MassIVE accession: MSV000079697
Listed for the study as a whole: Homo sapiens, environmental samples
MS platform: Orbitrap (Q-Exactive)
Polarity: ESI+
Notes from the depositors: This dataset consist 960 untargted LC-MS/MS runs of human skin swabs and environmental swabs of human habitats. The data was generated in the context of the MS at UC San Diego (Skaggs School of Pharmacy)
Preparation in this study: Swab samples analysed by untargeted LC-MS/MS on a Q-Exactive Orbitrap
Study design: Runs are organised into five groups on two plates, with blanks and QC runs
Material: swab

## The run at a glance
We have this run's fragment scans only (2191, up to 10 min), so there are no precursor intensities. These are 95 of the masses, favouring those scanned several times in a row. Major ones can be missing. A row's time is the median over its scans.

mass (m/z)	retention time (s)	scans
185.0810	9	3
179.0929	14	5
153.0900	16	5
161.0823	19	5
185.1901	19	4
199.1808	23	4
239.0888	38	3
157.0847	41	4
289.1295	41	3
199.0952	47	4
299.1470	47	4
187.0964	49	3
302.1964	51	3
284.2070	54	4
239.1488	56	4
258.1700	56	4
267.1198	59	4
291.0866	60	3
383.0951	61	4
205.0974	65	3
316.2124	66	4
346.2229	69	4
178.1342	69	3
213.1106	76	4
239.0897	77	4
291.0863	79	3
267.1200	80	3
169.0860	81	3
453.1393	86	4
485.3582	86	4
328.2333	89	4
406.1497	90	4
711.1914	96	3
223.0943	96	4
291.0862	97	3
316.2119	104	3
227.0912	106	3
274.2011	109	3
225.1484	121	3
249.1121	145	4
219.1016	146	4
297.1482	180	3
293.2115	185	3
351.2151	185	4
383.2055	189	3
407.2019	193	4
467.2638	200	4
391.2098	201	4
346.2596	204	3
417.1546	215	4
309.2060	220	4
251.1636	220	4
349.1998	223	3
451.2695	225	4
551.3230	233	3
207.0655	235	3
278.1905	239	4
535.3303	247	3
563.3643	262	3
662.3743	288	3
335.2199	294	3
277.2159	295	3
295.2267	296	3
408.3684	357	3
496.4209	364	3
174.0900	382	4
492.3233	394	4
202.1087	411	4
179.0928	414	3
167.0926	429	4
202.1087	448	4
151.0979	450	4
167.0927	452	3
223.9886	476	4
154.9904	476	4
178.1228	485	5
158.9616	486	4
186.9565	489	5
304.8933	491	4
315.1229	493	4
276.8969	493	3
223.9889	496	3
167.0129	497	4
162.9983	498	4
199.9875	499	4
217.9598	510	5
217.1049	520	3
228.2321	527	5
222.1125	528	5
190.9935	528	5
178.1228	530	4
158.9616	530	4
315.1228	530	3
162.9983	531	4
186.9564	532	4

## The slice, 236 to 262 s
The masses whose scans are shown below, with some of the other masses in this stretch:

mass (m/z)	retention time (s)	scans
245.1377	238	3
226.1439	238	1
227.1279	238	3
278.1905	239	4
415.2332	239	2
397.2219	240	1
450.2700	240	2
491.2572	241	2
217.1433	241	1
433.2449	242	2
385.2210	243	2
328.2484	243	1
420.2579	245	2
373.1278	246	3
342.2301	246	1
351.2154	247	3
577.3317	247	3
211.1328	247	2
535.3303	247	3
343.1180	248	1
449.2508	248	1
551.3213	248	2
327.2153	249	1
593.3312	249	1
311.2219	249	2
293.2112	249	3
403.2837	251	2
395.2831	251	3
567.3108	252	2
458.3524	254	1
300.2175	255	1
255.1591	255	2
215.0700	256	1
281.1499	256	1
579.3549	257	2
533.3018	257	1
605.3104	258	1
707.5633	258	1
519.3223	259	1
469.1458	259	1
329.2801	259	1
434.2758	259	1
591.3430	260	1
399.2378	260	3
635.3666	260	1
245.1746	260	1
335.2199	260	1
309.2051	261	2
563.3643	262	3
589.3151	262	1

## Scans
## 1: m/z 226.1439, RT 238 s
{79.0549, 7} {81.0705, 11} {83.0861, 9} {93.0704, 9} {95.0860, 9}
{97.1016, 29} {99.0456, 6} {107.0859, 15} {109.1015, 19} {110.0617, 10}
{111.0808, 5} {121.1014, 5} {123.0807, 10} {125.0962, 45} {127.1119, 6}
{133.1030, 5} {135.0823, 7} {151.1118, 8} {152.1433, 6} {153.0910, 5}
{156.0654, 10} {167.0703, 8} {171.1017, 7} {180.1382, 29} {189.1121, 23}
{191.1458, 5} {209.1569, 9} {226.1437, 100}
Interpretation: C12H20NO3+; most likely C12H19NO3 as [M+H]+. No structure assigned.
Peak assignments:
- 226.1437: precursor
- 180.1382: C11H18NO+ (CH2O2 lost)
- 171.1017: C9H15O3+ (C3H5N lost)
- 167.0703: C9H11O3+ (C3H9N lost)
- 156.0654: C7H10NO3+ (C5H10 lost)
- 153.0910: C9H13O2+ (C3H7NO lost)
- 152.1433: C10H18N+ (C2H2O3 lost)
- 151.1118: C10H15O+ (C2H5NO2 lost)
- 127.1119: C8H15O+ (C4H5NO2 lost)
- 121.1014: C9H13+
- 111.0808: C7H11O+
- 109.1015: C8H13+
- 107.0859: C8H11+
- 97.1016: C7H13+
- 95.0860: C7H11+
- 93.0704: C7H9+
- 83.0861: C6H11+
- 81.0705: C6H9+
- 79.0549: C6H7+

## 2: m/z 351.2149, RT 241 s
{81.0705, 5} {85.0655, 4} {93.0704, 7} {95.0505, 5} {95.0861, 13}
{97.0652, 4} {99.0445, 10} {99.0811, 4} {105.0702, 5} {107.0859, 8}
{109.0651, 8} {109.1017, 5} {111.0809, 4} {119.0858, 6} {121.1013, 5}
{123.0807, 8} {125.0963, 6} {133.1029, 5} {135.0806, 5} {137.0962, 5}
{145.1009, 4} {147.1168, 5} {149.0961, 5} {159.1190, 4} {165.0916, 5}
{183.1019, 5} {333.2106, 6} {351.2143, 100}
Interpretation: Composition C18H32NaO5+; not identified further. Another ion of the same compound would help confirm this.
Peak assignments:
- 351.2143: precursor
- 183.1019: C10H15O3+
- 165.0916: C10H13O2+
- 149.0961: C10H13O+
- 147.1168: C11H15+
- 145.1009: C11H13+
- 137.0962: C9H13O+
- 121.1013: C9H13+
- 119.0858: C9H11+
- 111.0809: C7H11O+
- 109.1017: C8H13+
- 109.0651: C7H9O+
- 107.0859: C8H11+
- 105.0702: C8H9+
- 99.0811: C6H11O+
- 99.0445: C5H7O2+
- 97.0652: C6H9O+
- 95.0861: C7H11+
- 93.0704: C7H9+
- 85.0655: C5H9O+
- 81.0705: C6H9+

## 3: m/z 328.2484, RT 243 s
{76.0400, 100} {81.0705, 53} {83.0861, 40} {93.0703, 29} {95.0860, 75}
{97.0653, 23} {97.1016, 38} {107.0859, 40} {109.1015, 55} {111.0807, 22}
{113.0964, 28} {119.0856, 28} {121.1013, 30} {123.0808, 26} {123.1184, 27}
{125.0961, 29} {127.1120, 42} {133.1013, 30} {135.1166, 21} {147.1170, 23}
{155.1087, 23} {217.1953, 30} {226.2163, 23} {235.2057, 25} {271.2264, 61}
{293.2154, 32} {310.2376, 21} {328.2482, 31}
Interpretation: Composition C18H34NO4+; not identified further. Class: Carboxylic acids and derivatives.
Peak assignments:
- 328.2482: precursor
- 310.2376: C18H32NO3+ (H2O lost)
- 271.2264: C16H31O3+ (C2H3NO lost)
- 235.2057: C16H27O+ (C2H7NO3 lost)
- 226.2163: C14H28NO+
- 217.1953: C16H25+
- 147.1170: C11H15+
- 135.1166: C10H15+
- 133.1013: C10H13+
- 127.1120: C8H15O+
- 121.1013: C9H13+
- 119.0856: C9H11+
- 113.0964: C7H13O+
- 111.0807: C7H11O+
- 109.1015: C8H13+
- 107.0859: C8H11+
- 97.1016: C7H13+
- 97.0653: C6H9O+
- 95.0860: C7H11+
- 93.0703: C7H9+
- 83.0861: C6H11+
- 81.0705: C6H9+
- 76.0400: C2H6NO2+

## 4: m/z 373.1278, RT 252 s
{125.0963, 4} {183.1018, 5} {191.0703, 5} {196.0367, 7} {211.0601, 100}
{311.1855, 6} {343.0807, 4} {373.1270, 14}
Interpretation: Composition C20H21O7+; not identified further.
Peak assignments:
- 373.1270: precursor
- 343.0807: C18H15O7+ (C2H6 lost)
- 211.0601: C10H11O5+
- 191.0703: C11H11O3+
- 183.1018: C10H15O3+

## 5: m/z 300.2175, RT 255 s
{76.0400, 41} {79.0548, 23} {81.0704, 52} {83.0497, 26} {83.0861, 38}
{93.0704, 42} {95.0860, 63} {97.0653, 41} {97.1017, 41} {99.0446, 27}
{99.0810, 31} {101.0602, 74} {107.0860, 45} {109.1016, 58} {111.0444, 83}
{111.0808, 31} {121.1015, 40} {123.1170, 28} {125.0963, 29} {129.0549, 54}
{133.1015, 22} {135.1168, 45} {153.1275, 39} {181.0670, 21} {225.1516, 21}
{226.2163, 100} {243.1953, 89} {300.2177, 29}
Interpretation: Composition C16H30NO4+; not identified further.
Peak assignments:
- 300.2177: precursor
- 243.1953: C14H27O3+ (C2H3NO lost)
- 226.2163: C14H28NO+ (C2H2O3 lost)
- 153.1275: C10H17O+
- 135.1168: C10H15+
- 133.1015: C10H13+
- 129.0549: C6H9O3+
- 123.1170: C9H15+
- 121.1015: C9H13+
- 111.0808: C7H11O+
- 111.0444: C6H7O2+
- 109.1016: C8H13+
- 107.0860: C8H11+
- 101.0602: C5H9O2+
- 99.0810: C6H11O+
- 99.0446: C5H7O2+
- 97.1017: C7H13+
- 97.0653: C6H9O+
- 95.0860: C7H11+
- 93.0704: C7H9+
- 83.0861: C6H11+
- 83.0497: C5H7O+
- 81.0704: C6H9+
- 79.0548: C6H7+

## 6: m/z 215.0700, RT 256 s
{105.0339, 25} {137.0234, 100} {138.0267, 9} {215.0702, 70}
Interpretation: Composition C13H11O3+; not identified further. Class: Benzene and substituted derivatives.
Peak assignments:
- 215.0702: precursor
- 137.0234: C7H5O3+ (C6H6 lost)
- 105.0339: C7H5O+

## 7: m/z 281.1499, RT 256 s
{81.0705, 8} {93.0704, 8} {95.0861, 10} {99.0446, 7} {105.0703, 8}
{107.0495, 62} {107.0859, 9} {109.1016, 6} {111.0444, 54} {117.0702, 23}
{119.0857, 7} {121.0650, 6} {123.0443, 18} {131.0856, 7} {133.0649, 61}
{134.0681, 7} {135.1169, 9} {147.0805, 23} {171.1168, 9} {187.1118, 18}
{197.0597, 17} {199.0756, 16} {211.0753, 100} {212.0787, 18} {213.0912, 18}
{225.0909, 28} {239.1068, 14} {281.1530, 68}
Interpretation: Ranked ion formulas (unconfirmed): C14H21N2O4+ 0.81. Top candidate: [M+H]+ of C14H20N2O4. Assuming C14H21N2O4+: assigned product ions: 199.0756 C13H11O2+, 187.1118 C13H15O+, 171.1168 C13H15+, 147.0805 C10H11O+, 135.1169 C10H15+, 133.0649 C9H9O+, 131.0856 C10H11+, 123.0443 C7H7O2+, 121.0650 C8H9O+, 119.0857 C9H11+, 117.0702 C9H9+, 111.0444 C6H7O2+, 109.1016 C8H13+, 107.0859 C8H11+, 107.0495 C7H7O+, 105.0703 C8H9+, 99.0446 C5H7O2+, 95.0861 C7H11+, 93.0704 C7H9+, 81.0705 C6H9+.

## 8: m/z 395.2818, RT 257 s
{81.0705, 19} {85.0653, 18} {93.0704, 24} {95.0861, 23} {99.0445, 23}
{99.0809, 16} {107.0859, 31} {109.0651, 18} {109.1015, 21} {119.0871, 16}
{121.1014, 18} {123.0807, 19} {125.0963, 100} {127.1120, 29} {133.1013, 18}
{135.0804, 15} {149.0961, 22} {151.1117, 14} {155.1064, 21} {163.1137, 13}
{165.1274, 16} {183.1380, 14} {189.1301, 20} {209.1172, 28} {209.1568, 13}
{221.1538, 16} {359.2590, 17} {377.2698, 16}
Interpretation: By mass alone: 165.1274 C11H17O+, 151.1117 C10H15O+, 149.0961 C10H13O+, 133.1013 C10H13+, 127.1120 C8H15O+, 121.1014 C9H13+, 109.1015 C8H13+, 109.0651 C7H9O+, 107.0859 C8H11+, 99.0809 C6H11O+, 99.0445 C5H7O2+, 95.0861 C7H11+, 93.0704 C7H9+, 85.0653 C5H9O+, 81.0705 C6H9+. Ranked ion formulas (unconfirmed): C20H43O5S+ 0.12; C22H40N2O2P+ 0.10.

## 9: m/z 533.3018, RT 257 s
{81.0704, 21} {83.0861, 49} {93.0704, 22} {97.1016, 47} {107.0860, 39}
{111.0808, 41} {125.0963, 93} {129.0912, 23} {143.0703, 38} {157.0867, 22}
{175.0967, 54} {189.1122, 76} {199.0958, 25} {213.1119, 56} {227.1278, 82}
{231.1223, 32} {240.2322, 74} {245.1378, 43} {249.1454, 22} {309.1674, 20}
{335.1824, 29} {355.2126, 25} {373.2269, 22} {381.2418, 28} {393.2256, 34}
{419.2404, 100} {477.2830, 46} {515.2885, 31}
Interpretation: By mass alone: 157.0867 C8H13O3+, 143.0703 C7H11O3+, 129.0912 C7H13O2+, 111.0808 C7H11O+, 107.0860 C8H11+, 97.1016 C7H13+, 93.0704 C7H9+, 83.0861 C6H11+, 81.0704 C6H9+.

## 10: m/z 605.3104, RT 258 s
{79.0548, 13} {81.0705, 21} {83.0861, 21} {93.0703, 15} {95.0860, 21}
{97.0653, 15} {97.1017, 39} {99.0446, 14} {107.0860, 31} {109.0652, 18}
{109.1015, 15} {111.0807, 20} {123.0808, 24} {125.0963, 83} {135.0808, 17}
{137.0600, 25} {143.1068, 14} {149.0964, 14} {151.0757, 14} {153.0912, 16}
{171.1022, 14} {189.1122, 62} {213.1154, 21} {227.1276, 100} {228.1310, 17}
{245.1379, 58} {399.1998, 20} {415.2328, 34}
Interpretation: By mass alone: 171.1022 C9H15O3+, 151.0757 C9H11O2+, 149.0964 C10H13O+, 143.1068 C8H15O2+, 111.0807 C7H11O+, 109.1015 C8H13+, 109.0652 C7H9O+, 107.0860 C8H11+, 99.0446 C5H7O2+, 97.1017 C7H13+, 97.0653 C6H9O+, 95.0860 C7H11+, 93.0703 C7H9+, 83.0861 C6H11+, 81.0705 C6H9+, 79.0548 C6H7+.

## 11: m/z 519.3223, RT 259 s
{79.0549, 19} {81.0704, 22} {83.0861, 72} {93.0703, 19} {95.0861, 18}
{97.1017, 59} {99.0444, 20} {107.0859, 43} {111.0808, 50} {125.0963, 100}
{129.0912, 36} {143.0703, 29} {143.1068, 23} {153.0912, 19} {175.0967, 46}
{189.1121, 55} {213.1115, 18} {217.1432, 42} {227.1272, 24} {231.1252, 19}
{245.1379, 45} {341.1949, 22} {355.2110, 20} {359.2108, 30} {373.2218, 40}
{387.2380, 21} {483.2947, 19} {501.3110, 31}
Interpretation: Losses from the precursor: H2O to 501.3110. By mass alone: 143.1068 C8H15O2+, 143.0703 C7H11O3+, 129.0912 C7H13O2+, 111.0808 C7H11O+, 107.0859 C8H11+, 99.0444 C5H7O2+, 97.1017 C7H13+, 95.0861 C7H11+, 93.0703 C7H9+, 83.0861 C6H11+, 81.0704 C6H9+, 79.0549 C6H7+.

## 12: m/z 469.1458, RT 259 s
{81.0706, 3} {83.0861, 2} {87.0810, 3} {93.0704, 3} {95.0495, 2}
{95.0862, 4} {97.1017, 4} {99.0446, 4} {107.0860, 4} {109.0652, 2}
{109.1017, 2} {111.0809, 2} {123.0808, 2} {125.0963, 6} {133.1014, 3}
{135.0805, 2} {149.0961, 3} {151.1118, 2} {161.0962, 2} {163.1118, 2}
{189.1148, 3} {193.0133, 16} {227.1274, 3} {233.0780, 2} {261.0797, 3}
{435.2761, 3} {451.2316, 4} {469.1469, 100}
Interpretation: Best ion formula, uncertain: C23H26NaO9+. Another ion of the same compound would help confirm this.
Peak assignments:
- 469.1469: precursor
- 233.0780: C11H14NaO4+
- 227.1274: C12H19O4+
- 193.0133: C9H5O5+
- 163.1118: C11H15O+
- 161.0962: C11H13O+
- 151.1118: C10H15O+
- 149.0961: C10H13O+
- 133.1014: C10H13+
- 111.0809: C7H11O+
- 109.1017: C8H13+
- 109.0652: C7H9O+
- 107.0860: C8H11+
- 99.0446: C5H7O2+
- 97.1017: C7H13+
- 95.0862: C7H11+
- 95.0495: C6H7O+
- 93.0704: C7H9+
- 87.0810: C5H11O+
- 83.0861: C6H11+
- 81.0706: C6H9+

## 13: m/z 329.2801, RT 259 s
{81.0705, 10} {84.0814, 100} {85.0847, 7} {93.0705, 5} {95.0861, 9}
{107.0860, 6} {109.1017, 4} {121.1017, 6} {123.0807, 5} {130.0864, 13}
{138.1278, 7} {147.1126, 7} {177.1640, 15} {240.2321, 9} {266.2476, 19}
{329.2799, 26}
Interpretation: C18H37N2O3+; most likely C18H36N2O3 as [M+H]+. No structure assigned. Class: Carboxylic acids and derivatives.
Candidates for C18H36N2O3 [M+H]+, with the chance of each:
- Lauroyl Lysine, CCCCCCCCCCCC(=O)NCCCCC(N)C(=O)O (0.26)
- Lys-C12:0, CCCCCCCCCCCC(=O)NC(CCCCN)C(=O)O (0.08)
- not listed (0.66)
Peak assignments:
- 329.2799: precursor
- 266.2476: C17H32NO+ (CH5NO2 lost)
- 240.2321: C15H30NO+ (C3H7NO2 lost)
- 177.1640: C13H21+
- 147.1126: C6H15N2O2+
- 138.1278: C9H16N+
- 130.0864: C6H12NO2+
- 121.1017: C9H13+
- 109.1017: C8H13+
- 107.0860: C8H11+
- 95.0861: C7H11+
- 93.0705: C7H9+
- 84.0814: C5H10N+
- 81.0705: C6H9+

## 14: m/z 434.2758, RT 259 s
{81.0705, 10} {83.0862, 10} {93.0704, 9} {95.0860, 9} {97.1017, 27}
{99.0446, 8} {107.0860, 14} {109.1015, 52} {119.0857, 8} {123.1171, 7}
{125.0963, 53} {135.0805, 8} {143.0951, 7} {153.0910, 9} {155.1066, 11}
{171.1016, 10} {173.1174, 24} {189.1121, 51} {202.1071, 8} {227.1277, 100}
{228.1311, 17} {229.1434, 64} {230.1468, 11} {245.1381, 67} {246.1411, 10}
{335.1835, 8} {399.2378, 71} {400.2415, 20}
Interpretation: C21H40NO8+; most likely C21H36O8 as [M+NH4]+. No structure assigned.
Peak assignments:
- 399.2378: C21H35O7+ (H2O + NH3 lost)
- 245.1381: C12H21O5+
- 229.1434: C12H21O4+
- 227.1277: C12H19O4+
- 202.1071: C9H16NO4+
- 189.1121: C9H17O4+
- 173.1174: C9H17O3+
- 171.1016: C9H15O3+
- 155.1066: C9H15O2+
- 153.0910: C9H13O2+
- 123.1171: C9H15+
- 119.0857: C9H11+
- 109.1015: C8H13+
- 107.0860: C8H11+
- 99.0446: C5H7O2+
- 97.1017: C7H13+
- 95.0860: C7H11+
- 93.0704: C7H9+
- 83.0862: C6H11+
- 81.0705: C6H9+

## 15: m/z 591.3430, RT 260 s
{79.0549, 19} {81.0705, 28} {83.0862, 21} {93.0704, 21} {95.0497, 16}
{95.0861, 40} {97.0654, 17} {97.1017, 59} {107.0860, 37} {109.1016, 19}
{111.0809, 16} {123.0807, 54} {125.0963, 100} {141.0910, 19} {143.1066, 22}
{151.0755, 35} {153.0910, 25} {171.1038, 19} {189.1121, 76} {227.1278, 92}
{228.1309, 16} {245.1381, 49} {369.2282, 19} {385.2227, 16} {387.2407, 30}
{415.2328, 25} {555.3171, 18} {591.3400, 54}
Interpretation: By mass alone: 143.1066 C8H15O2+, 141.0910 C8H13O2+, 111.0809 C7H11O+, 109.1016 C8H13+, 107.0860 C8H11+, 97.1017 C7H13+, 97.0654 C6H9O+, 95.0861 C7H11+, 95.0497 C6H7O+, 93.0704 C7H9+, 83.0862 C6H11+, 81.0705 C6H9+, 79.0549 C6H7+. Ranked ion formulas (unconfirmed): C35H47N2O6+ 0.31.

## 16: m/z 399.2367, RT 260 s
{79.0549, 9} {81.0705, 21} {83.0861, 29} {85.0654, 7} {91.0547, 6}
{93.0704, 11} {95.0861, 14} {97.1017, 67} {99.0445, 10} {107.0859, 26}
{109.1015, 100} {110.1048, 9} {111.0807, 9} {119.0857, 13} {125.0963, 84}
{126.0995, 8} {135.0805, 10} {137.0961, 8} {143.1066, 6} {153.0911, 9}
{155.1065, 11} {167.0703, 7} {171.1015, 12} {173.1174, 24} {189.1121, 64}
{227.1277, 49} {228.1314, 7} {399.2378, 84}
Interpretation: Comes out with scan 14, and the two masses fit one molecule, C21H36O8, as [M+NH4]+ there and [M+H-H2O]+ here. That would make the ion C21H35O7+.
Peak assignments:
- 399.2378: precursor
- 227.1277: C12H19O4+
- 189.1121: C9H17O4+
- 173.1174: C9H17O3+
- 171.1015: C9H15O3+
- 167.0703: C9H11O3+
- 155.1065: C9H15O2+
- 153.0911: C9H13O2+
- 143.1066: C8H15O2+
- 137.0961: C9H13O+
- 119.0857: C9H11+
- 111.0807: C7H11O+
- 109.1015: C8H13+
- 107.0859: C8H11+
- 99.0445: C5H7O2+
- 97.1017: C7H13+
- 95.0861: C7H11+
- 93.0704: C7H9+
- 91.0547: C7H7+
- 85.0654: C5H9O+
- 83.0861: C6H11+
- 81.0705: C6H9+
- 79.0549: C6H7+

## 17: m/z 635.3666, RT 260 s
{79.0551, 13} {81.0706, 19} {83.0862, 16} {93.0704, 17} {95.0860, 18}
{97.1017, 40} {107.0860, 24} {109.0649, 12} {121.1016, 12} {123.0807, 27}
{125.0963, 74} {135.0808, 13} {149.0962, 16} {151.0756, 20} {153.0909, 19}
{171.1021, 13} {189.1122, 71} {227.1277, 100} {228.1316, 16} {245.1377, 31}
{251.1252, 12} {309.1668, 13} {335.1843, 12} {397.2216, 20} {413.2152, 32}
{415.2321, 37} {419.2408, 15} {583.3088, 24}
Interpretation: By mass alone: 171.1021 C9H15O3+, 149.0962 C10H13O+, 121.1016 C9H13+, 109.0649 C7H9O+, 107.0860 C8H11+, 97.1017 C7H13+, 95.0860 C7H11+, 93.0704 C7H9+, 83.0862 C6H11+.

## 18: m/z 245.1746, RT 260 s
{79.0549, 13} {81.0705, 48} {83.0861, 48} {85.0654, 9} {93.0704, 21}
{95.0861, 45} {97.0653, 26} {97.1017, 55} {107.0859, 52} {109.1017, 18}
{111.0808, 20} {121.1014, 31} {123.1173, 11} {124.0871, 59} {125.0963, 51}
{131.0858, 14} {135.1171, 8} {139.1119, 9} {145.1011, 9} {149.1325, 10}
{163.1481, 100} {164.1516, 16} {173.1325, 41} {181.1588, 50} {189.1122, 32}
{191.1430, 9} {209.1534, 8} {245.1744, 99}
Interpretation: Tentatively Brassylic acid, O=C(O)CCCCCCCCCCCC(=O)O or a related isomer (C13H24O4, [M+H]+).
Peak assignments:
- 245.1744: precursor
- 209.1534: C13H21O2+ (2 H2O lost)
- 191.1430: C13H19O+ (3 H2O lost)
- 189.1122: C9H17O4+ (C4H8 lost)
- 181.1588: C12H21O+ (CH2O2 + H2O lost)
- 173.1325: C13H17+
- 163.1481: C12H19+
- 149.1325: C11H17+
- 145.1011: C11H13+
- 139.1119: C9H15O+
- 135.1171: C10H15+
- 131.0858: C10H11+
- 123.1173: C9H15+
- 121.1014: C9H13+
- 111.0808: C7H11O+
- 109.1017: C8H13+
- 107.0859: C8H11+
- 97.1017: C7H13+
- 97.0653: C6H9O+
- 95.0861: C7H11+
- 93.0704: C7H9+
- 85.0654: C5H9O+
- 83.0861: C6H11+
- 81.0705: C6H9+
- 79.0549: C6H7+

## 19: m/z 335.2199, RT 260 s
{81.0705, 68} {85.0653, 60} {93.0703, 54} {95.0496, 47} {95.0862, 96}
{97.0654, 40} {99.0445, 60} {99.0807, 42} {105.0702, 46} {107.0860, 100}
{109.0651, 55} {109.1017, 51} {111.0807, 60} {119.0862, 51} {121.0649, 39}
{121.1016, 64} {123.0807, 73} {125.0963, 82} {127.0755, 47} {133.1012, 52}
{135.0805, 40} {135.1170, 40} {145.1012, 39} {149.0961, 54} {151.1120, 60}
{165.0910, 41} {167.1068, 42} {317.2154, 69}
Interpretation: By mass alone: 151.1120 C10H15O+, 149.0961 C10H13O+, 145.1012 C11H13+, 135.1170 C10H15+, 133.1012 C10H13+, 127.0755 C7H11O2+, 121.1016 C9H13+, 121.0649 C8H9O+, 119.0862 C9H11+, 111.0807 C7H11O+, 109.1017 C8H13+, 109.0651 C7H9O+, 107.0860 C8H11+, 105.0702 C8H9+, 99.0807 C6H11O+, 99.0445 C5H7O2+, 97.0654 C6H9O+, 95.0862 C7H11+, 95.0496 C6H7O+, 93.0703 C7H9+, 85.0653 C5H9O+, 81.0705 C6H9+.

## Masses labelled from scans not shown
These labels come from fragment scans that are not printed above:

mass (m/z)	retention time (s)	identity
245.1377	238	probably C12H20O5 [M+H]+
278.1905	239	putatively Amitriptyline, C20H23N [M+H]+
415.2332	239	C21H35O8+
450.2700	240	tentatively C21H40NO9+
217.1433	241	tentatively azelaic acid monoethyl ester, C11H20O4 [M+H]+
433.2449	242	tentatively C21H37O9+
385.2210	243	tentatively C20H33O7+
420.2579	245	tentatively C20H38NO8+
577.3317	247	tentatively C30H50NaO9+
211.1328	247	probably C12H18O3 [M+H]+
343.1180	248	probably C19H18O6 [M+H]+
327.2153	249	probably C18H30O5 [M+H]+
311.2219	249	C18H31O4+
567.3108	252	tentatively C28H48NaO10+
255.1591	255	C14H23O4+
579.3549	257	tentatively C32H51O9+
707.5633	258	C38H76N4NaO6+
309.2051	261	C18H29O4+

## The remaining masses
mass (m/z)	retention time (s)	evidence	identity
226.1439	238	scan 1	probably C12H19NO3 [M+H]+
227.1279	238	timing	probably [M+H-H2O]+ of the molecule that gives 245.1377 (C12H20O5)
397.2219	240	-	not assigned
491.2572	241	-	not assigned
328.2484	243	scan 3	C18H34NO4+
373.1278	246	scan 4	C20H21O7+
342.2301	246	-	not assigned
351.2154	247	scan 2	probably C18H32NaO5+
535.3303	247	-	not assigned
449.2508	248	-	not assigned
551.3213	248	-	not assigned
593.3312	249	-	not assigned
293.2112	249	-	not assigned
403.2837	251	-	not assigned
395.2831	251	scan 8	not assigned
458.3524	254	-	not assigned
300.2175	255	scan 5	C16H30NO4+
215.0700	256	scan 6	C13H11O3+
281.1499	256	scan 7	not assigned
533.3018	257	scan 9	not assigned
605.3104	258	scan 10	not assigned
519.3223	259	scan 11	not assigned
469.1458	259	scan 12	tentatively C23H26NaO9+
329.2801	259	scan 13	probably C18H36N2O3 [M+H]+
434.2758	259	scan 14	probably C21H36O8 [M+NH4]+
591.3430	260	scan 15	not assigned
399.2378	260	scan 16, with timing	probably [M+H-H2O]+ of the molecule that gives 434.2758 (C21H36O8)
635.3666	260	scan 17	not assigned
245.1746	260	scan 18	tentatively Brassylic acid or an isomer, C13H24O4 [M+H]+, usually a lab contaminant
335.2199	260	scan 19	not assigned
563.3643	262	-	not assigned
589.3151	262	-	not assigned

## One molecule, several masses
- At 238 s, 2 masses probably come from one molecule, C12H20O5: 245.1377 [M+H]+ and 227.1279 [M+H-H2O]+.
- At 259 s, 2 masses probably come from one molecule, C21H36O8: 434.2758 [M+NH4]+ and 399.2378 [M+H-H2O]+.